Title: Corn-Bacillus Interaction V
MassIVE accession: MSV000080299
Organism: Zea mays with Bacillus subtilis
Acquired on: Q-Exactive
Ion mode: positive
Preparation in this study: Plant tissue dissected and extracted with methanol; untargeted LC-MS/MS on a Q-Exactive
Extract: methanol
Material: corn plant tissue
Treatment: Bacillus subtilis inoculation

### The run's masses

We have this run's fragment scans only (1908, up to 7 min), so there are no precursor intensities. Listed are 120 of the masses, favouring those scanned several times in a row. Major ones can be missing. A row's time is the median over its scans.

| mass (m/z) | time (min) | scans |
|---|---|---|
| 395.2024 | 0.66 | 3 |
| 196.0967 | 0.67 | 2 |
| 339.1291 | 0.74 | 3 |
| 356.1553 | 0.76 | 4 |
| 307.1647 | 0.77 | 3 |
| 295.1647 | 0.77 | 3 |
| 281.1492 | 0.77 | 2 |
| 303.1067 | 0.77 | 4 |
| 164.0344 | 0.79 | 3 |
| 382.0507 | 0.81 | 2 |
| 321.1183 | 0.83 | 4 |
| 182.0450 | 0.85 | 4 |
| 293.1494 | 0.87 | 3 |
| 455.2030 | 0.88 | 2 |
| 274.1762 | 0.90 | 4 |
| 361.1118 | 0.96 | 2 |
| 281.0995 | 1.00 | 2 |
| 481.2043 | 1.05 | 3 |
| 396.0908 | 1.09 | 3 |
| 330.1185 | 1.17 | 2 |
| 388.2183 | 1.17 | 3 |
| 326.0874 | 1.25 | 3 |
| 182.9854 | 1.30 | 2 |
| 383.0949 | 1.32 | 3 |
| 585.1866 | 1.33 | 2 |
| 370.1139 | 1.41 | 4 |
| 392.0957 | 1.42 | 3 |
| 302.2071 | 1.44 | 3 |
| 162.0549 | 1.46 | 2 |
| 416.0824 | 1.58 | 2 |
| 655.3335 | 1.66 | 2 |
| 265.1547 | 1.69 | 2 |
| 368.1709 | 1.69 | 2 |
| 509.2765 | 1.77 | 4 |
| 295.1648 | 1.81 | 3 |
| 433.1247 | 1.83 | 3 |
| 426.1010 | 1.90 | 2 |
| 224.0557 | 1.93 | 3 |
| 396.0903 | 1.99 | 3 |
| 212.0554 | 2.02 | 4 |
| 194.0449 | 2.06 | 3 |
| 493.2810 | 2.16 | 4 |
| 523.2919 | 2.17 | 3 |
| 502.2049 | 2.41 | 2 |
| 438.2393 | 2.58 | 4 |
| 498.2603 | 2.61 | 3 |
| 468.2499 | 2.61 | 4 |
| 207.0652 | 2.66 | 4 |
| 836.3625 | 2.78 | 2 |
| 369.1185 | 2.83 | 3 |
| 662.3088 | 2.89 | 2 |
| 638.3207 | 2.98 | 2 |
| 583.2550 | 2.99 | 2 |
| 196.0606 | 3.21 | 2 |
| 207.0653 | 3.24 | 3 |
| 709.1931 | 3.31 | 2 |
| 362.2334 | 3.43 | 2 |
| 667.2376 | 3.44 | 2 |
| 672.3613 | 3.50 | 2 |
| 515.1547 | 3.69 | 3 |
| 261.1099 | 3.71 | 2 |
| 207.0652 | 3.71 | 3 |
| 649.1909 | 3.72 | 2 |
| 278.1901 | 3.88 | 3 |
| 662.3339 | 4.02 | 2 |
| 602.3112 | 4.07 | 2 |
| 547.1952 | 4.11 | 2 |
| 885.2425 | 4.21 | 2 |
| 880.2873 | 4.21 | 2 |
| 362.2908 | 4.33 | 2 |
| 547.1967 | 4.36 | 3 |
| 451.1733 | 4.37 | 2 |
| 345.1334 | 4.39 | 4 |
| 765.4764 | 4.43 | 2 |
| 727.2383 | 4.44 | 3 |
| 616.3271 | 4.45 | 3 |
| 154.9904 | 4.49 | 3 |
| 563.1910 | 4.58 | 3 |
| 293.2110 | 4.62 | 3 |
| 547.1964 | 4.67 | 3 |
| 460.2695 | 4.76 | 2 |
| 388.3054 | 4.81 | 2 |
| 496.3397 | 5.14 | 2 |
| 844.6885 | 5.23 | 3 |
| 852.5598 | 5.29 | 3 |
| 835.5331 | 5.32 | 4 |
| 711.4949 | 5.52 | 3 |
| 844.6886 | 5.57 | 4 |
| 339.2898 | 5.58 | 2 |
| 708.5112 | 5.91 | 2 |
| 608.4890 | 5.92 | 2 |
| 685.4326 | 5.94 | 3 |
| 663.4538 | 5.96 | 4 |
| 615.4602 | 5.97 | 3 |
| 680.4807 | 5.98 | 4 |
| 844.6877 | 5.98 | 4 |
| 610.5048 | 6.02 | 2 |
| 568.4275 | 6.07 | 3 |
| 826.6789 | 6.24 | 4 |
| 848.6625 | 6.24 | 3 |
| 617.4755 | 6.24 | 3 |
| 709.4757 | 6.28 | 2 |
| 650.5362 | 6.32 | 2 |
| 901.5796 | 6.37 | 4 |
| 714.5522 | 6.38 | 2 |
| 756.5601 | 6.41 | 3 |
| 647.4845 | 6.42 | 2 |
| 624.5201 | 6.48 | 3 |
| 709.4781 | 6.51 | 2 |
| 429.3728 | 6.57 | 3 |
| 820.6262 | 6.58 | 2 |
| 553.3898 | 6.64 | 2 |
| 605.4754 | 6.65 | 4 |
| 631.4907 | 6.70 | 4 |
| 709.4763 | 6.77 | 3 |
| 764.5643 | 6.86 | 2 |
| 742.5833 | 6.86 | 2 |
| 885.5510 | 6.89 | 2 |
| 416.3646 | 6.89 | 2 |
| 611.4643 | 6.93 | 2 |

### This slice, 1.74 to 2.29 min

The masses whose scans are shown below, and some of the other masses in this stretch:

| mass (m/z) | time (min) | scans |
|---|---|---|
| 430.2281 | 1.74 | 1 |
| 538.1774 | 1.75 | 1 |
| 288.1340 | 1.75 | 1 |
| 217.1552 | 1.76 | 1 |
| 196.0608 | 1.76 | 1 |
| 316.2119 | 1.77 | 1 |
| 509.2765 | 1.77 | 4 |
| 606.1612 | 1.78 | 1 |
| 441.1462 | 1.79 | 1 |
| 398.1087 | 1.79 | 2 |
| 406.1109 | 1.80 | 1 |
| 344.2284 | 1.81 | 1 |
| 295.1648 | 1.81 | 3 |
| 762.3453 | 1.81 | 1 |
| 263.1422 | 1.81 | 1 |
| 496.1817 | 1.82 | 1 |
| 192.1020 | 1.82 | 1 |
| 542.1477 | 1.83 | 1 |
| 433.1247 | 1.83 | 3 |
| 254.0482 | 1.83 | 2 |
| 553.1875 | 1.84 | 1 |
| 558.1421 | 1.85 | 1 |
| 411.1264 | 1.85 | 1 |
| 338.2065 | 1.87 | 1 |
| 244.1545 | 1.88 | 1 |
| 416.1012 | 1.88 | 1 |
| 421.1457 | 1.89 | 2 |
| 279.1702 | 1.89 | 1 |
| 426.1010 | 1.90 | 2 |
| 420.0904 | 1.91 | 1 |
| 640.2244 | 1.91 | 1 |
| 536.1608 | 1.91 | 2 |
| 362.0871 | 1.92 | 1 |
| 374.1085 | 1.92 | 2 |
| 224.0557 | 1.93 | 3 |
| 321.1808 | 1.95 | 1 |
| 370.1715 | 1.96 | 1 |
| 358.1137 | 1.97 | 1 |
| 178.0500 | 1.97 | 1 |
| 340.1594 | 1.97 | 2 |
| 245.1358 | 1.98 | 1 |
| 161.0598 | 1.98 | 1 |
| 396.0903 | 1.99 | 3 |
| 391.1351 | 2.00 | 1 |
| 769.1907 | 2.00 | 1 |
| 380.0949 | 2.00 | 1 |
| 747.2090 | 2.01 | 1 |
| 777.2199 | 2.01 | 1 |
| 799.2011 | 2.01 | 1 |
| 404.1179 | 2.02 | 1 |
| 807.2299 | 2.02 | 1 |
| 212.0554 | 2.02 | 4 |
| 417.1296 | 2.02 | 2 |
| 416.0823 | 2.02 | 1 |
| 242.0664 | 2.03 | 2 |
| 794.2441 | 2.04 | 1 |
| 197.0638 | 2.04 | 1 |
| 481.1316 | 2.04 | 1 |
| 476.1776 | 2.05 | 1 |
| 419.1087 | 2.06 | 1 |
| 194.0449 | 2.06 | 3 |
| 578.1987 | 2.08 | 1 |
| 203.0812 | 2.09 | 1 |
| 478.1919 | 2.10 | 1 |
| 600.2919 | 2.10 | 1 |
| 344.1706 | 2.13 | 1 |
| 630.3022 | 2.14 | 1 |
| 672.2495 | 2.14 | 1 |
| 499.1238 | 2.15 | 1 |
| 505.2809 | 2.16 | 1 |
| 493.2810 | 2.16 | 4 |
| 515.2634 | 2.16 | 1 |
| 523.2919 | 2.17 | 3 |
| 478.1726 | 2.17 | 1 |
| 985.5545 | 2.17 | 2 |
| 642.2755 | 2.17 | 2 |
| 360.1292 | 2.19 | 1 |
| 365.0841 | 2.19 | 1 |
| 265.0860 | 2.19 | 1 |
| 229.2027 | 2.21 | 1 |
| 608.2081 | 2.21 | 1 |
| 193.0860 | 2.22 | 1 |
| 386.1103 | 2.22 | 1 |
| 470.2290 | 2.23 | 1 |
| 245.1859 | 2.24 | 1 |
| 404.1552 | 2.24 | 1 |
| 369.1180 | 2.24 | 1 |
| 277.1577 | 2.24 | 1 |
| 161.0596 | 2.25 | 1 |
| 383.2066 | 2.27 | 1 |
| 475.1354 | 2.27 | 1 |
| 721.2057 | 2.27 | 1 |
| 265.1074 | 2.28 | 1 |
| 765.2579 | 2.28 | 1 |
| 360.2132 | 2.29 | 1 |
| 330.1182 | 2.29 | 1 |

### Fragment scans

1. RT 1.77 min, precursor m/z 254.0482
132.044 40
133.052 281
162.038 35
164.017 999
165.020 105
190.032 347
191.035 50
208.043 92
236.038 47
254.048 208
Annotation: Ion C11H12NO4S+, likely [M+H]+ of C11H11NO4S; structure open. Class: Indoles and derivatives.
Peak formulas, by exact mass:
- 133.052: C8H7NO+•
- 164.017: C8H6NOS+ loss of C3H6O3
- 190.032: C10H8NOS+ loss of CH2O2 + H2O
- 208.043: C10H10NO2S+ loss of CH2O2
- 236.038: C11H10NO3S+ loss of H2O
- 254.048: precursor

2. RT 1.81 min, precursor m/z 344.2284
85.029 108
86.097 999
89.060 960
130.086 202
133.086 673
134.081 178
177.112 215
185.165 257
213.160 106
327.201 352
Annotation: Best ion formula, uncertain: C14H34NO8+.
Peak formulas, by exact mass:
- 85.029: C4H5O2+
- 89.060: C4H9O2+
- 133.086: C6H13O3+
- 177.112: C8H17O4+
- 327.201: C14H31O8+ loss of NH3

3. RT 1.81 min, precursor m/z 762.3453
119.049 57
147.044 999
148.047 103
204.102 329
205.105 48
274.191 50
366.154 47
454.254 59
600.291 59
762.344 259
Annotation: Ion C37H52N3O14+, likely [M+H]+ of C37H51N3O14; structure open.
Ranked candidates for C37H51N3O14 [M+H]+:
- O=C(C=Cc1ccc(OC2OC(CO)C(O)C(O)C2O)cc1)NCCCCNCCCNC(=O)C=Cc1ccc(OC2OC(CO)C(O)C(O)C2O)cc1 (in silico), p=13%
- other, p=87%
Peak formulas, by exact mass:
- 119.049: C8H7O+
- 147.044: C9H7O2+
- 204.102: C12H14NO2+
- 274.191: C16H24N3O+
- 366.154: C18H24NO7+
- 454.254: C22H36N3O7+
- 600.291: C31H42N3O9+ loss of C6H10O5
- 762.344: precursor

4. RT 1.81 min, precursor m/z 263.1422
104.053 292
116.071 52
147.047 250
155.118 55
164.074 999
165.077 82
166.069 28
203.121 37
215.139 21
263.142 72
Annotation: Ion C11H23N2O3S+, likely [M+H]+ of C11H22N2O3S; structure open. Class: Carboxylic acids and derivatives.
Ranked candidates for C11H22N2O3S [M+H]+:
- COC(=O)C(CCSC)NC(=O)C(N)C(C)C (in silico), p=19%
- other, p=81%
Peak formulas, by exact mass:
- 104.053: C4H10NS+ loss of C7H13NO3
- 116.071: C5H10NO2+ loss of C6H13NOS
- 147.047: C6H11O2S+ loss of C5H12N2O
- 155.118: C8H15N2O+ loss of C3H8O2S
- 164.074: C6H14NO2S+ loss of C5H9NO
- 263.142: precursor

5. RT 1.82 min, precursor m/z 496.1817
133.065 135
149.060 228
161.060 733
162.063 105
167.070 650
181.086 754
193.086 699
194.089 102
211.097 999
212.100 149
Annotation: Best ion formula, uncertain: C23H30NO11+.
Peak formulas, by exact mass:
- 133.065: C9H9O+
- 149.060: C9H9O2+
- 161.060: C10H9O2+
- 167.070: C9H11O3+
- 181.086: C10H13O3+
- 193.086: C11H13O3+
- 211.097: C11H15O4+

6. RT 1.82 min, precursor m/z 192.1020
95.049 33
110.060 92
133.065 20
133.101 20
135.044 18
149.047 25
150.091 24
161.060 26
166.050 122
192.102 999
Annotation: The ion is C11H14NO2+.
Peak formulas, by exact mass:
- 95.049: C6H7O+ loss of C5H7NO
- 110.060: C6H8NO+ loss of C5H6O
- 133.065: C9H9O+ loss of C2H5NO
- 133.101: C10H13+ loss of CHNO2
- 135.044: C8H7O2+ loss of C3H7N
- 149.047: C8H7NO2+•
- 150.091: C9H12NO+ loss of C2H2O
- 161.060: C10H9O2+ loss of CH5N
- 192.102: precursor

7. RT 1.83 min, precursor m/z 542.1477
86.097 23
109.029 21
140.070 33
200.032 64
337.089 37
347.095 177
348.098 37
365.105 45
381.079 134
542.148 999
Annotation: Ion C21H29NNaO14+, likely [M+Na]+ of C21H29NO14; structure open.
Peak formulas, by exact mass:
- 86.097: C5H12N+
- 109.029: C6H5O2+
- 140.070: C7H10NO2+
- 200.032: C9H7NNaO3+
- 337.089: C14H18NaO8+
- 347.095: C12H20NaO10+ loss of C9H9NO4
- 365.105: C12H22NaO11+ loss of C9H7NO3
- 381.079: C15H18NaO10+ loss of C6H11NO4
- 542.148: precursor

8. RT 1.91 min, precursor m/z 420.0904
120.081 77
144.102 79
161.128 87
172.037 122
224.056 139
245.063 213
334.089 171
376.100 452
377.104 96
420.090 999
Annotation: Ion C17H19NNaO10+, likely [M+Na]+ of C17H19NO10; structure open.
Ranked candidates for C17H19NO10 [M+Na]+:
- O=C(O)CC(=O)OCC1OC(OC2C(O)=Nc3ccccc32)C(O)C(O)C1O (in silico), p=11%
- O=C(O)CC(=O)OCC1OC(Oc2cc3cc[nH]c3cc2O)C(O)C(O)C1O, p=11%
- other, p=78%
Peak formulas, by exact mass:
- 120.081: C8H10N+
- 144.102: C7H14NO2+
- 172.037: C8H7NNaO2+
- 224.056: C10H10NO5+ loss of C7H9NaO5
- 245.063: C8H14NaO7+ loss of C9H5NO3
- 334.089: C14H17NNaO7+ loss of C3H2O3
- 376.100: C16H19NNaO8+ loss of CO2
- 420.090: precursor

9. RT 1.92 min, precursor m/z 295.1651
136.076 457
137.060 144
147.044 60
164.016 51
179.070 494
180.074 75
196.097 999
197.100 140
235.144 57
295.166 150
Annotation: Ion C15H23N2O4+, likely [M+H]+ of C15H22N2O4; structure open. Class: Carboxylic acids and derivatives.
Ranked candidates for C15H22N2O4 [M+H]+:
- COC(=O)C(Cc1ccc(O)cc1)NC(=O)C(N)C(C)C, p=18%
- other, p=82%
Peak formulas, by exact mass:
- 136.076: C8H10NO+ loss of C7H13NO3
- 137.060: C8H9O2+ loss of C7H14N2O2
- 147.044: C9H7O2+ loss of C6H16N2O2
- 179.070: C10H11O3+ loss of C5H12N2O
- 196.097: C10H14NO3+ loss of C5H9NO
- 235.144: C13H19N2O2+ loss of C2H4O2
- 295.166: precursor

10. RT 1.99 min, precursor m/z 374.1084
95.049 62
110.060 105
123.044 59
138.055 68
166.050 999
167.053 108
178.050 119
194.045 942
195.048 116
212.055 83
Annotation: Level 3: C15H19NO10 | [M+H]+ | DIMBOA + O-Hex or isomer | COc1ccc2c(c1)OC(OC1OC(CO)C(O)C(O)C1O)C(=O)N2O.
Peak formulas, by exact mass:
- 95.049: C6H7O+
- 110.060: C6H8NO+
- 138.055: C7H8NO2+
- 166.050: C8H8NO3+
- 178.050: C9H8NO3+ loss of C6H12O7
- 194.045: C9H8NO4+ loss of C6H12O6
- 212.055: C9H10NO5+ loss of C6H10O5

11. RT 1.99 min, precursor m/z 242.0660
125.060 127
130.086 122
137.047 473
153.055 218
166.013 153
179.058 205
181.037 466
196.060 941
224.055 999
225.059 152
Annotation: The ion is C10H12NO6+.
Peak formulas, by exact mass:
- 125.060: C7H9O2+ loss of C3H3NO4
- 137.047: C7H7NO2+•
- 153.055: C8H9O3+ loss of C2H3NO3
- 166.013: C7H4NO4+ loss of C3H8O2
- 179.058: C9H9NO3+•
- 181.037: C8H7NO4+•
- 196.060: C9H10NO4+ loss of CH2O2
- 224.055: C10H10NO5+ loss of H2O

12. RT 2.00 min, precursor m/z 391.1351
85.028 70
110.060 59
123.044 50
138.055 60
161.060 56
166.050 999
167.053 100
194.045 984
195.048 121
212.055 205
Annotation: Elutes with scan 10, and the two masses fit one molecule, C15H19NO10, as [M+H]+ there and [M+NH4]+ here. DIMBOA + O-Hex, COc1ccc2c(c1)OC(OC1OC(CO)C(O)C(O)C1O)C(=O)N2O or a close isomer (C15H19NO10, [M+NH4]+). Class: Organooxygen compounds.
Peak formulas, by exact mass:
- 85.028: C4H5O2+
- 110.060: C6H8NO+
- 123.044: C7H7O2+
- 138.055: C7H8NO2+
- 161.060: C10H9O2+
- 166.050: C8H8NO3+
- 194.045: C9H8NO4+ loss of C6H15NO6
- 212.055: C9H10NO5+ loss of C6H13NO5

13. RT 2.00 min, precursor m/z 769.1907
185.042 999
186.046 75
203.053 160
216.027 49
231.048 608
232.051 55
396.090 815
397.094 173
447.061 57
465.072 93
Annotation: Comes out with scan 12, and together they fit one molecule, C15H19NO10, as [M+NH4]+ there and [2M+Na]+ here. The ion is then C30H38N2NaO20+.
Peak formulas, by exact mass:
- 185.042: C6H10NaO5+
- 203.053: C6H12NaO6+
- 216.027: C9H7NNaO4+
- 231.048: C7H12NaO7+
- 396.090: C15H19NNaO10+

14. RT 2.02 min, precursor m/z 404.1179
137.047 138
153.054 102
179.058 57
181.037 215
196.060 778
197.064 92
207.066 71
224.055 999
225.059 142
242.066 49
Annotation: [M+H]+ of C16H21NO11; a weak lead is COc1ccc2c(c1OC)OC(OC1OC(CO)C(O)C(O)C1O)C(=O)N2O or something close to it. Class: Organooxygen compounds.
Peak formulas, by exact mass:
- 137.047: C7H7NO2+•
- 153.054: C8H9O3+
- 181.037: C8H7NO4+•
- 196.060: C9H10NO4+
- 207.066: C11H11O4+ loss of C5H11NO7
- 224.055: C10H10NO5+ loss of C6H12O6
- 242.066: C10H12NO6+ loss of C6H10O5

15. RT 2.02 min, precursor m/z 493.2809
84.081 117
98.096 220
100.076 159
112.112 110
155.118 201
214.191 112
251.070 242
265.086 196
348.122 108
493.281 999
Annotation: Ion C28H37N4O4+, likely [M+H]+ of C28H36N4O4; structure open.
Ranked candidates for C28H36N4O4 [M+H]+:
- O=C1C2c3cc(ccc3OC2c2ccc(O)cc2)C2CC(O)=NCCCN1CCCCNCCCN2, p=28%
- O=C1CC2NCCCNCCCCN(CCCN1)C(=O)C=Cc1ccc(O)c(c1)Oc1ccc2cc1, p=17%
- O=C1CC2NCCCCNCCCN(CCCN1)C(=O)C1c3cc2ccc3OC1c1ccc(O)cc1, p=5%
- O=C1CC2NCCCNCCCCN(CCCN1)C(=O)C1c3c(cccc32)OC1c1ccc(O)cc1, p=4%
- other, p=46%
Peak formulas, by exact mass:
- 84.081: C5H10N+
- 98.096: C6H12N+
- 100.076: C5H10NO+
- 112.112: C7H14N+
- 155.118: C8H15N2O+
- 214.191: C11H24N3O+
- 251.070: C16H11O3+
- 265.086: C17H13O3+
- 348.122: C21H18NO4+ loss of C7H19N3
- 493.281: precursor

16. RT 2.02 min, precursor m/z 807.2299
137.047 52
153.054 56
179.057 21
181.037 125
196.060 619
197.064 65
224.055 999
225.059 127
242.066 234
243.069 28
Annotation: Comes out with scan 14, and together they fit one molecule, C16H21NO11, as [M+H]+ there and [2M+H]+ here. That would make the ion C32H43N2O22+.
Peak formulas, by exact mass:
- 153.054: C8H9O3+
- 181.037: C8H7NO4+•
- 196.060: C9H10NO4+
- 224.055: C10H10NO5+
- 242.066: C10H12NO6+

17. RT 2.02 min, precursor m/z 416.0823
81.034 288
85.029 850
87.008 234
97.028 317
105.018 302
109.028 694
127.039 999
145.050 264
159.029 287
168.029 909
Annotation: Best ion formula, uncertain: C16H18NO12+.
Peak formulas, by exact mass:
- 81.034: C5H5O+
- 85.029: C4H5O2+
- 87.008: C3H3O3+
- 97.028: C5H5O2+
- 105.018: C3H5O4+
- 109.028: C6H5O2+
- 127.039: C6H7O3+
- 145.050: C6H9O4+
- 159.029: C6H7O5+
- 168.029: C7H6NO4+

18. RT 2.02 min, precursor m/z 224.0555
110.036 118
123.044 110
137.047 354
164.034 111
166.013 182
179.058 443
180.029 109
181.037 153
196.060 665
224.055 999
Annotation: The ion is C10H10NO5+.
Peak formulas, by exact mass:
- 110.036: C6H6O2+•
- 123.044: C7H7O2+ loss of C3H3NO3
- 137.047: C7H7NO2+•
- 164.034: C8H6NO3+ loss of C2H4O2
- 166.013: C7H4NO4+ loss of C3H6O
- 179.058: C9H9NO3+•
- 180.029: C8H6NO4+ loss of C2H4O
- 181.037: C8H7NO4+•
- 196.060: C9H10NO4+ loss of CO
- 224.055: precursor

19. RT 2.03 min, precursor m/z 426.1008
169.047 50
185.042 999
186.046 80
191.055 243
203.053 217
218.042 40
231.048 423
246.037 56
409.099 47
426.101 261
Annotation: Ion C16H21NNaO11+, likely [M+Na]+ of C16H21NO11; structure open. Class: Organooxygen compounds.
Ranked candidates for C16H21NO11 [M+Na]+:
- COc1ccc2c(c1OC)OC(OC1OC(CO)C(O)C(O)C1O)C(=O)N2O, p=46%
- COc1ccc2c(c1)OC(O)(C1(O)C(O)OC(CO)C(O)C1O)C(=O)N2OC, p=5%
- COc1cc2c(cc1OC)N(O)C(=O)C(OC1OC(CO)C(O)C(O)C1O)O2 (in silico), p=4%
- COc1c(CO)ccc2c1OC(OC1OC(CO)C(O)C(O)C1O)C(=O)N2O, p=4%
- other, p=41%
Peak formulas, by exact mass:
- 169.047: C6H10NaO4+
- 185.042: C6H10NaO5+
- 191.055: C7H11O6+
- 203.053: C6H12NaO6+
- 218.042: C9H9NNaO4+
- 231.048: C7H12NaO7+ loss of C9H9NO4
- 246.037: C10H9NNaO5+ loss of C6H12O6
- 426.101: precursor

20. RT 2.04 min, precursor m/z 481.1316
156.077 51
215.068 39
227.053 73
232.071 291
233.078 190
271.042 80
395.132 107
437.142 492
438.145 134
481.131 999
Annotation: Ion C20H26NaO12+, likely [M+Na]+ of C20H26O12; structure open. Class: Organooxygen compounds.
Ranked candidates for C20H26O12 [M+Na]+:
- COc1cc(C=CCO)cc(OC)c1OC1OC(COC(=O)CC(=O)O)C(O)C(O)C1O (in silico), p=20%
- other, p=80%
Peak formulas, by exact mass:
- 215.068: C11H12NaO3+
- 227.053: C8H12NaO6+
- 232.071: C11H13NaO4+•
- 233.078: C11H14NaO4+
- 271.042: C9H12NaO8+
- 395.132: C17H24NaO9+ loss of C3H2O3
- 437.142: C19H26NaO10+ loss of CO2
- 481.131: precursor

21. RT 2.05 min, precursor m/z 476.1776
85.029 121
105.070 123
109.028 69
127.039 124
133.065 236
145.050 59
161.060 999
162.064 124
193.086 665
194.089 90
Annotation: Appears at about the same time as scan 20, and the two masses fit one molecule, C20H26O12, as [M+Na]+ there and [M+NH4]+ here. That would make the ion C20H30NO12+.
Ranked candidates for C20H26O12 [M+NH4]+:
- COc1cc(C=CCO)cc(OC)c1OC1OC(COC(=O)CC(=O)O)C(O)C(O)C1O (in silico), p=20%
- other, p=80%
Peak formulas, by exact mass:
- 85.029: C4H5O2+
- 105.070: C8H9+
- 109.028: C6H5O2+
- 127.039: C6H7O3+
- 133.065: C9H9O+
- 145.050: C6H9O4+
- 161.060: C10H9O2+
- 193.086: C11H13O3+

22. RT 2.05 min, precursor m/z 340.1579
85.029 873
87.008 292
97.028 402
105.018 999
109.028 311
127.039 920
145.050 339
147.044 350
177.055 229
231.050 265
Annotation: Ion C13H26NO9+, likely [M+NH4]+ of C13H22O9; structure open.
Ranked candidates for C13H22O9 [M+NH4]+:
- CCCCOC1OC(COC(=O)CC(=O)O)C(O)C(O)C1O (in silico), p=11%
- CC(C)COC1OC(COC(=O)CC(=O)O)C(O)C(O)C1O (in silico), p=3%
- other, p=86%
Peak formulas, by exact mass:
- 85.029: C4H5O2+
- 87.008: C3H3O3+
- 97.028: C5H5O2+
- 105.018: C3H5O4+
- 109.028: C6H5O2+
- 127.039: C6H7O3+
- 145.050: C6H9O4+ loss of C7H17NO5
- 147.044: C9H7O2+
- 177.055: C10H9O3+

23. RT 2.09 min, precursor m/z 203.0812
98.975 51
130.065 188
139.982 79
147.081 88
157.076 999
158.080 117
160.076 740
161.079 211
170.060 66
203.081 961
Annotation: The ion is C11H11N2O2+.
Peak formulas, by exact mass:
- 130.065: C9H8N+ loss of C2H3NO2
- 147.081: C10H11O+ loss of CN2O
- 157.076: C10H9N2+ loss of CH2O2
- 160.076: C10H10NO+ loss of HNCO
- 203.081: precursor

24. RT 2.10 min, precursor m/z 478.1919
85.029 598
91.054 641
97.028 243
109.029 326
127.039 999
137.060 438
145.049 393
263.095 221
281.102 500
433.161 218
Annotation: The ion is C20H32NO12+. Class: Organooxygen compounds.
Peak formulas, by exact mass:
- 85.029: C4H5O2+
- 91.054: C7H7+
- 97.028: C5H5O2+
- 109.029: C6H5O2+
- 127.039: C6H7O3+
- 137.060: C8H9O2+
- 145.049: C6H9O4+
- 281.102: C14H17O6+ loss of C6H15NO6

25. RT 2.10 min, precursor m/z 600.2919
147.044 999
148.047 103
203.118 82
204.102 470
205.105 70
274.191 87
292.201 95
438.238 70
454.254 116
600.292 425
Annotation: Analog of Dicoumaroyl Spermidine (O=C(C=Cc1ccc(O)cc1)NCCCCNCCCNC(=O)C=Cc1ccc(O)cc1); mass difference +162.0528, +C6H10O5. Ion C31H42N3O9+, neutral C31H41N3O9. Treat the relationship as a lead only.
Peak formulas, by exact mass:
- 147.044: C9H7O2+
- 203.118: C12H15N2O+
- 204.102: C12H14NO2+
- 274.191: C16H24N3O+
- 292.201: C16H26N3O2+
- 438.238: C25H32N3O4+ loss of C6H10O5
- 454.254: C22H36N3O7+ loss of C9H6O2
- 600.292: precursor

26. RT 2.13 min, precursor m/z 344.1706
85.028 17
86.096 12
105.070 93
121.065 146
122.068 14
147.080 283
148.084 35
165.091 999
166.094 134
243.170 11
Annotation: Ion C16H26NO7+, likely [M+NH4]+ of C16H22O7; structure open.
Peak formulas, by exact mass:
- 105.070: C8H9+
- 121.065: C8H9O+
- 147.080: C10H11O+ loss of C6H15NO6
- 165.091: C10H13O2+ loss of C6H13NO5

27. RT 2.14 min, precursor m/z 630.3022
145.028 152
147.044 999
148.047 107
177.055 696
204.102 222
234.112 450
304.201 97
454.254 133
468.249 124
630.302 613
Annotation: Ion C32H44N3O10+, likely [M+H]+ of C32H43N3O10; structure open. Class: Cinnamic acids and derivatives.
Peak formulas, by exact mass:
- 145.028: C9H5O2+
- 147.044: C9H7O2+
- 177.055: C10H9O3+
- 204.102: C12H14NO2+
- 234.112: C13H16NO3+
- 304.201: C17H26N3O2+
- 454.254: C22H36N3O7+ loss of C10H8O3
- 468.249: C26H34N3O5+ loss of C6H10O5
- 630.302: precursor

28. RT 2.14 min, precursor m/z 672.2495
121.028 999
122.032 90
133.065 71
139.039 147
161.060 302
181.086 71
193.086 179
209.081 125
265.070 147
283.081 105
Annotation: Ion C30H42NO16+, likely [M+NH4]+ of C30H38O16; structure open. Class: Organooxygen compounds.
Peak formulas, by exact mass:
- 121.028: C7H5O2+
- 133.065: C9H9O+
- 139.039: C7H7O3+
- 161.060: C10H9O2+
- 181.086: C10H13O3+
- 193.086: C11H13O3+
- 209.081: C11H13O4+
- 265.070: C13H13O6+
- 283.081: C13H15O7+

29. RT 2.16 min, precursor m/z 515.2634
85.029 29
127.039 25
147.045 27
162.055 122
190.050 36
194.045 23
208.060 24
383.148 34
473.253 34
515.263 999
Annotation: Elutes with scan 15, and together they fit one molecule, C28H36N4O4, as [M+H]+ there and [M+Na]+ here. That would make the ion C28H36N4NaO4+.
Peak formulas, by exact mass:
- 85.029: C4H5O2+
- 127.039: C6H7O3+
- 147.045: C9H7O2+
- 162.055: C9H8NO2+
- 190.050: C10H8NO3+
- 194.045: C9H8NO4+
- 208.060: C10H10NO4+
- 383.148: C21H20N4NaO2+ loss of C7H16O2
- 473.253: C26H34N4NaO3+ loss of C2H2O
- 515.263: precursor

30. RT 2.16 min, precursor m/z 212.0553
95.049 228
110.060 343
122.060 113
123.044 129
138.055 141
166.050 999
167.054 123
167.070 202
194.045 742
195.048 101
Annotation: The ion is C9H10NO5+. Class: Benzoxazines.
Peak formulas, by exact mass:
- 95.049: C6H7O+ loss of C3H3NO4
- 110.060: C6H8NO+ loss of C3H2O4
- 122.060: C7H8NO+ loss of C2H2O4
- 123.044: C7H7O2+ loss of C2H3NO3
- 138.055: C7H8NO2+ loss of C2H2O3
- 166.050: C8H8NO3+ loss of CH2O2
- 194.045: C9H8NO4+ loss of H2O

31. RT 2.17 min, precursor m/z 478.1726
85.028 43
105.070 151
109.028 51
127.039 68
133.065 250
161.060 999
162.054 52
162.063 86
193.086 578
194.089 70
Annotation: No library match. Formula: undetermined. Low-mass fragments fit 127.039 C6H7O3+, 109.028 C6H5O2+, 105.070 C8H9+.

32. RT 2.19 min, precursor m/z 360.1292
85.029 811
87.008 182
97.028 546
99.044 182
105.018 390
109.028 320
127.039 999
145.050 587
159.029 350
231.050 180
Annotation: [M+NH4]+ of C15H18O9; probably O=C(O)CC(=O)OCC1OC(Oc2ccccc2)C(O)C(O)C1O or a near isomer.
Peak formulas, by exact mass:
- 85.029: C4H5O2+
- 87.008: C3H3O3+
- 97.028: C5H5O2+
- 99.044: C5H7O2+
- 105.018: C3H5O4+
- 109.028: C6H5O2+
- 127.039: C6H7O3+
- 145.050: C6H9O4+
- 159.029: C6H7O5+
- 231.050: C9H11O7+ loss of C6H11NO2

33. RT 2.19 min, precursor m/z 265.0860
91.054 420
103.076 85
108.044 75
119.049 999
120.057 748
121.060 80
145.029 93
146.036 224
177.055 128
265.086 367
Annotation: The ion is C17H13O3+.
Peak formulas, by exact mass:
- 91.054: C7H7+ loss of C10H6O3
- 119.049: C8H7O+ loss of C9H6O2
- 120.057: C8H8O+•
- 145.029: C9H5O2+ loss of C8H8O
- 146.036: C9H6O2+•
- 177.055: C10H9O3+ loss of C7H4
- 265.086: precursor

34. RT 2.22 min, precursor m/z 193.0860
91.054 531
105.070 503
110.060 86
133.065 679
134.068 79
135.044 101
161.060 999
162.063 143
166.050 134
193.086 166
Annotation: The ion is C11H13O3+. Class: Phenols. May be an in-source fragment.
Peak formulas, by exact mass:
- 91.054: C7H7+ loss of C4H6O3
- 105.070: C8H9+ loss of C3H4O3
- 133.065: C9H9O+ loss of C2H4O2
- 135.044: C8H7O2+ loss of C3H6O
- 161.060: C10H9O2+ loss of CH4O
- 193.086: precursor

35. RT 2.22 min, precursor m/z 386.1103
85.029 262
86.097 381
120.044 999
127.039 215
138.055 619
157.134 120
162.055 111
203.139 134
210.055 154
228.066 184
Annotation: Ion C16H20NO10+, likely [M+H]+ of C16H19NO10; structure open. Class: Benzene and substituted derivatives.
Ranked candidates for C16H19NO10 [M+H]+:
- O=C(O)CC(=O)OCC1OC(Nc2ccccc2C(=O)O)C(O)C(O)C1O (in silico), p=13%
- Nc1ccccc1C(=O)OC1OC(COC(=O)CC(=O)O)C(O)C(O)C1O (in silico), p=4%
- other, p=83%
Peak formulas, by exact mass:
- 85.029: C4H5O2+
- 86.097: C5H12N+
- 120.044: C7H6NO+
- 127.039: C6H7O3+
- 138.055: C7H8NO2+
- 162.055: C9H8NO2+
- 210.055: C13H8NO2+
- 228.066: C13H10NO3+

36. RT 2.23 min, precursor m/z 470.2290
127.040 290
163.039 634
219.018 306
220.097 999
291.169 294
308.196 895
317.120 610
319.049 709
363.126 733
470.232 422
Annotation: [M+H]+ of C25H31N3O6; a weak lead is Di-caffeoyl-spermidine, O=C(C=Cc1ccc(O)c(O)c1)NCCCCNCCCNC(=O)C=Cc1ccc(O)c(O)c1 or something close to it.

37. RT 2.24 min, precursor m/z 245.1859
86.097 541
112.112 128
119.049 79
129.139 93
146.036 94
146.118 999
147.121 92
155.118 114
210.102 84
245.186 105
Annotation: Ion C12H25N2O3+, likely [M+H]+ of C12H24N2O3; structure open. Class: Carboxylic acids and derivatives.
Peak formulas, by exact mass:
- 86.097: C5H12N+ loss of C7H13NO3
- 112.112: C7H14N+ loss of C5H11NO3
- 119.049: C8H7O+
- 129.139: C7H17N2+ loss of C5H8O3
- 146.118: C7H16NO2+ loss of C5H9NO
- 155.118: C8H15N2O+ loss of C4H10O2
- 245.186: precursor

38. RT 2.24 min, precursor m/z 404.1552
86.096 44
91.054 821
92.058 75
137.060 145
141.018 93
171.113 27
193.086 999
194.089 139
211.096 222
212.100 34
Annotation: Ion C17H26NO10+, likely [M+NH4]+ of C17H22O10; structure open. Class: Organooxygen compounds.
Peak formulas, by exact mass:
- 91.054: C7H7+
- 137.060: C8H9O2+
- 141.018: C6H5O4+
- 193.086: C11H13O3+
- 211.096: C11H15O4+ loss of C6H11NO6

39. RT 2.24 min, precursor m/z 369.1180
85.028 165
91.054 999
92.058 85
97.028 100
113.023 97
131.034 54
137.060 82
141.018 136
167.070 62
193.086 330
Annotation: Elutes with scan 38, and the two masses fit one molecule, C17H22O10, as [M+NH4]+ there and [M+H-H2O]+ here. The ion is then C17H21O9+.
Peak formulas, by exact mass:
- 85.028: C4H5O2+
- 91.054: C7H7+
- 97.028: C5H5O2+
- 113.023: C5H5O3+
- 131.034: C5H7O4+
- 137.060: C8H9O2+
- 141.018: C6H5O4+
- 167.070: C9H11O3+
- 193.086: C11H13O3+ loss of C6H8O6

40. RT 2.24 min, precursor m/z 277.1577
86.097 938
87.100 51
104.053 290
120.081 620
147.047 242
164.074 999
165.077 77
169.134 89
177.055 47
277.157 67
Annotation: Ion C12H25N2O3S+, likely [M+H]+ of C12H24N2O3S; structure open. Class: Carboxylic acids and derivatives.
Ranked candidates for C12H24N2O3S [M+H]+:
- COC(=O)C(CCSC)NC(=O)C(N)CC(C)C (in silico), p=12%
- other, p=88%
Peak formulas, by exact mass:
- 86.097: C5H12N+ loss of C7H13NO3S
- 104.053: C4H10NS+ loss of C8H15NO3
- 120.081: C8H10N+
- 147.047: C6H11O2S+ loss of C6H14N2O
- 164.074: C6H14NO2S+ loss of C6H11NO
- 169.134: C9H17N2O+ loss of C3H8O2S
- 277.157: precursor

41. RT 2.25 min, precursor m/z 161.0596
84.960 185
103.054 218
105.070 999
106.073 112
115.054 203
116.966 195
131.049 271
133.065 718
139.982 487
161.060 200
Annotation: The ion is C10H9O2+. May be an in-source fragment.
Peak formulas, by exact mass:
- 103.054: C8H7+ loss of C2H2O2
- 105.070: C8H9+ loss of C2O2
- 115.054: C9H7+ loss of CH2O2
- 131.049: C9H7O+ loss of CH2O
- 133.065: C9H9O+ loss of CO
- 161.060: precursor

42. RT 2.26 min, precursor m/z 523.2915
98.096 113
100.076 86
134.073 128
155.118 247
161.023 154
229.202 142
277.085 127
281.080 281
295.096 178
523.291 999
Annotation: Ion C29H39N4O5+, likely [M+H]+ of C29H38N4O5; structure open.
Ranked candidates for C29H38N4O5 [M+H]+:
- Ephedradine B, COc1cc(C2Oc3ccc4cc3C2C(=O)N2CCCCNCCCNC4CC(O)=NCCC2)ccc1O, p=11%
- COc1cc2cc3c1OC(c1ccc(O)cc1)C3C(=O)N1CCCCNCCCNC2CC(=O)NCCC1, p=6%
- COc1ccc(C2Oc3c(O)cc4cc3C2C(=O)N2CCCCNCCCNC4CC(=O)NCCC2)cc1 (in silico), p=5%
- other, p=78%
Peak formulas, by exact mass:
- 98.096: C6H12N+
- 100.076: C5H10NO+
- 134.073: C9H10O+•
- 155.118: C8H15N2O+
- 161.023: C9H5O3+
- 229.202: C11H25N4O+
- 277.085: C18H13O3+
- 281.080: C17H13O4+
- 295.096: C18H15O4+
- 523.291: precursor

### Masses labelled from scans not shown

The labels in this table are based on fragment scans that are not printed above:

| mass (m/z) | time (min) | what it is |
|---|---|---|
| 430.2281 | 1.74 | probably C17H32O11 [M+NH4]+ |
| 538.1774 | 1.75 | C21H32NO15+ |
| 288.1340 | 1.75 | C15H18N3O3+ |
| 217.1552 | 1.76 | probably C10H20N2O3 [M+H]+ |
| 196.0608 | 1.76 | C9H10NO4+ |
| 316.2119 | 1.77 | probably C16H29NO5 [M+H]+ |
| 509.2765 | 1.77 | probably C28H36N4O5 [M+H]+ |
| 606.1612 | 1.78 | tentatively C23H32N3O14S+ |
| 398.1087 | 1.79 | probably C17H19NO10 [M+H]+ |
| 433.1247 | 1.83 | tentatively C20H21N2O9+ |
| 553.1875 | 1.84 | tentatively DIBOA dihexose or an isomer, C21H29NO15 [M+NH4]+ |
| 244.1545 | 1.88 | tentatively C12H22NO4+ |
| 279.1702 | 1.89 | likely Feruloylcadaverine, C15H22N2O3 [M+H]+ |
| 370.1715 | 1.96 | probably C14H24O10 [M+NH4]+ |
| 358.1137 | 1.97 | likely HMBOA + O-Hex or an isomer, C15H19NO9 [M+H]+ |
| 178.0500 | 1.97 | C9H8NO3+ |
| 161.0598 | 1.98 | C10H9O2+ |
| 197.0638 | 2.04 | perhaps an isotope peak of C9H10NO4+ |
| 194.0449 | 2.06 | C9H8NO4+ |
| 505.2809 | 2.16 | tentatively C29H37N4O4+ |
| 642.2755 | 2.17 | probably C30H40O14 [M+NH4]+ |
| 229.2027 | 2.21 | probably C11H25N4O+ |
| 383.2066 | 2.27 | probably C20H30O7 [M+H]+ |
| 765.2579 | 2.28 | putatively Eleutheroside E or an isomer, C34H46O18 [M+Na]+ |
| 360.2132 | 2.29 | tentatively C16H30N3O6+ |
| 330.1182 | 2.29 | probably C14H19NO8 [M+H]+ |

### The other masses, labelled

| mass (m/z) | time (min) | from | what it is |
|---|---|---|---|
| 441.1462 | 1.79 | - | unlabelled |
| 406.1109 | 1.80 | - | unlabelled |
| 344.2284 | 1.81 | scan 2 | tentatively C14H34NO8+ |
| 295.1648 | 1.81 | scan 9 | probably C15H22N2O4 [M+H]+ |
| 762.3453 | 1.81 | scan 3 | probably C37H51N3O14 [M+H]+ |
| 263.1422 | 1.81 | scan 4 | probably C11H22N2O3S [M+H]+ |
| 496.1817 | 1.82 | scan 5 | tentatively C23H30NO11+ |
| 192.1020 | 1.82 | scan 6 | C11H14NO2+ |
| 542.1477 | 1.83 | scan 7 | probably C21H29NO14 [M+Na]+ |
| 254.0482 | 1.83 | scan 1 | probably C11H11NO4S [M+H]+ |
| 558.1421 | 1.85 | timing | probably [M+Na]+ of the molecule that gives 553.1875 (tentatively DIBOA dihexose or an isomer) |
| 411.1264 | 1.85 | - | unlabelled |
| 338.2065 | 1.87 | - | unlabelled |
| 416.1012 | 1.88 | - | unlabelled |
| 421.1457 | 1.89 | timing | probably [M+NH4]+ of the molecule that gives 426.1010 (C16H21NO11) |
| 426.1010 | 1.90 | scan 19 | probably C16H21NO11 [M+Na]+ |
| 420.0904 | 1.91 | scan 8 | probably C17H19NO10 [M+Na]+ |
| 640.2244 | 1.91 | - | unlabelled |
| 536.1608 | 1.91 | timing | probably [M+H]+ of the molecule that gives 553.1875 (tentatively DIBOA dihexose or an isomer) |
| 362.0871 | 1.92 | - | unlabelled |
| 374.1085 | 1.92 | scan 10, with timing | probably [M+H]+ of the molecule that gives 391.1351 (DIMBOA + O-Hex or an isomer) |
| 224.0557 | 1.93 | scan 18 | C10H10NO5+ |
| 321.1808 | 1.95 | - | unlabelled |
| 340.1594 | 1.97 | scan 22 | probably C13H22O9 [M+NH4]+ |
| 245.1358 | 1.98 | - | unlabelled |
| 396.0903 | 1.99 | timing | probably [M+Na]+ of the molecule that gives 391.1351 (DIMBOA + O-Hex or an isomer) |
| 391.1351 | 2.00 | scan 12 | DIMBOA + O-Hex or an isomer, C15H19NO10 [M+NH4]+ |
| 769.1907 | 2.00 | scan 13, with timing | probably [2M+Na]+ of the molecule that gives 391.1351 (DIMBOA + O-Hex or an isomer) |
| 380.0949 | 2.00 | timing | probably [M+Na]+ of the molecule that gives 358.1137 (likely HMBOA + O-Hex or an isomer) |
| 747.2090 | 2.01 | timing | probably [2M+H]+ of the molecule that gives 391.1351 (DIMBOA + O-Hex or an isomer) |
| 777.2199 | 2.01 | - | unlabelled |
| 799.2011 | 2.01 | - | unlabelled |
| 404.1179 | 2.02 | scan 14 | tentatively COc1ccc2c(c1OC)OC(OC1OC(CO)C(O)C(O)C1O)C(=O)N2O or an isomer, C16H21NO11 [M+H]+ |
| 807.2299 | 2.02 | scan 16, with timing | probably [2M+H]+ of the molecule that gives 404.1179 (C16H21NO11) |
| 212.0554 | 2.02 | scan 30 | C9H10NO5+ |
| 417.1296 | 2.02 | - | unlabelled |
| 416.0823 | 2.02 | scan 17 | tentatively C16H18NO12+ |
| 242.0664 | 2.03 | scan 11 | C10H12NO6+ |
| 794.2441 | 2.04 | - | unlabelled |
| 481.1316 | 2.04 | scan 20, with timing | probably [M+Na]+ of the molecule that gives 476.1776 (C20H26O12) |
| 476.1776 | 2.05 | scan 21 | probably C20H26O12 [M+NH4]+ |
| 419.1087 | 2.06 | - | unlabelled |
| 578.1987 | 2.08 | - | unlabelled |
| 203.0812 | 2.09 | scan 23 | C11H11N2O2+ |
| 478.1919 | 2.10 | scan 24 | C20H32NO12+ |
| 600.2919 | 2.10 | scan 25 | C31H42N3O9+ |
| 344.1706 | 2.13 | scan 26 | probably C16H22O7 [M+NH4]+ |
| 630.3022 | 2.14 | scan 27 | probably C32H43N3O10 [M+H]+ |
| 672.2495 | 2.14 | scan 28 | probably C30H38O16 [M+NH4]+ |
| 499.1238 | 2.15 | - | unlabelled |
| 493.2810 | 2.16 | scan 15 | probably C28H36N4O4 [M+H]+ |
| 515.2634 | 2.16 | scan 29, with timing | probably [M+Na]+ of the molecule that gives 493.2810 (C28H36N4O4) |
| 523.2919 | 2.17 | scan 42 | probably C29H38N4O5 [M+H]+ |
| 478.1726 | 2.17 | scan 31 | unlabelled |
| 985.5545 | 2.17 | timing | probably [2M+H]+ of the molecule that gives 493.2810 (C28H36N4O4) |
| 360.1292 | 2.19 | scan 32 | likely O=C(O)CC(=O)OCC1OC(Oc2ccccc2)C(O)C(O)C1O or an isomer, C15H18O9 [M+NH4]+ |
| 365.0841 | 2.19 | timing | probably [M+Na]+ of the molecule that gives 360.1292 (likely O=C(O)CC(=O)OCC1OC(Oc2ccccc2)C(O)C(O)C1O or an isomer) |
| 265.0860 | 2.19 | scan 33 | C17H13O3+ |
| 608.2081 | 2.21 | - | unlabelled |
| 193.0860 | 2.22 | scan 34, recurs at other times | C11H13O3+ (perhaps background, or a peak's tail) |
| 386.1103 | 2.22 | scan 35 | probably C16H19NO10 [M+H]+ |
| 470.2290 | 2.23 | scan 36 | tentatively Di-caffeoyl-spermidine or an isomer, C25H31N3O6 [M+H]+ |
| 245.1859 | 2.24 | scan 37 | probably C12H24N2O3 [M+H]+ |
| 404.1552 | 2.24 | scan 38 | probably C17H22O10 [M+NH4]+ |
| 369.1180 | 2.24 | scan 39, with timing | probably [M+H-H2O]+ of the molecule that gives 404.1552 (C17H22O10) |
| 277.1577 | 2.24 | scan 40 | probably C12H24N2O3S [M+H]+ |
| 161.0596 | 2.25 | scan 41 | C10H9O2+ |
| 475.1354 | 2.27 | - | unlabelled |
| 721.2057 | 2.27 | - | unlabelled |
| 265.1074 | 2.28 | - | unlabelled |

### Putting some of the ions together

- At 1.84 min, 3 masses probably come from one molecule, tentatively DIBOA dihexose or an isomer (C21H29NO15): 553.1875 [M+NH4]+, 536.1608 [M+H]+ and 558.1421 [M+Na]+.
- At 1.90 min, 2 masses probably come from one molecule, C16H21NO11: 426.1010 [M+Na]+ and 421.1457 [M+NH4]+.
- At 1.97 min, 2 masses probably come from one molecule, likely HMBOA + O-Hex or an isomer (C15H19NO9): 358.1137 [M+H]+ and 380.0949 [M+Na]+.
- At 2.00 min, 5 masses probably come from one molecule, DIMBOA + O-Hex or an isomer (C15H19NO10): 391.1351 [M+NH4]+, 374.1085 [M+H]+, 396.0903 [M+Na]+, 747.2090 [2M+H]+ and 769.1907 [2M+Na]+.
- At 2.02 min, 2 masses probably come from one molecule, tentatively COc1ccc2c(c1OC)OC(OC1OC(CO)C(O)C(O)C1O)C(=O)N2O or an isomer (C16H21NO11): 404.1179 [M+H]+ and 807.2299 [2M+H]+.
- At 2.05 min, 2 masses probably come from one molecule, C20H26O12: 476.1776 [M+NH4]+ and 481.1316 [M+Na]+.
- At 2.16 min, 3 masses probably come from one molecule, C28H36N4O4: 493.2810 [M+H]+, 515.2634 [M+Na]+ and 985.5545 [2M+H]+.
- At 2.19 min, 2 masses probably come from one molecule, likely O=C(O)CC(=O)OCC1OC(Oc2ccccc2)C(O)C(O)C1O or an isomer (C15H18O9): 360.1292 [M+NH4]+ and 365.0841 [M+Na]+.
- At 2.24 min, 2 masses probably come from one molecule, C17H22O10: 404.1552 [M+NH4]+ and 369.1180 [M+H-H2O]+.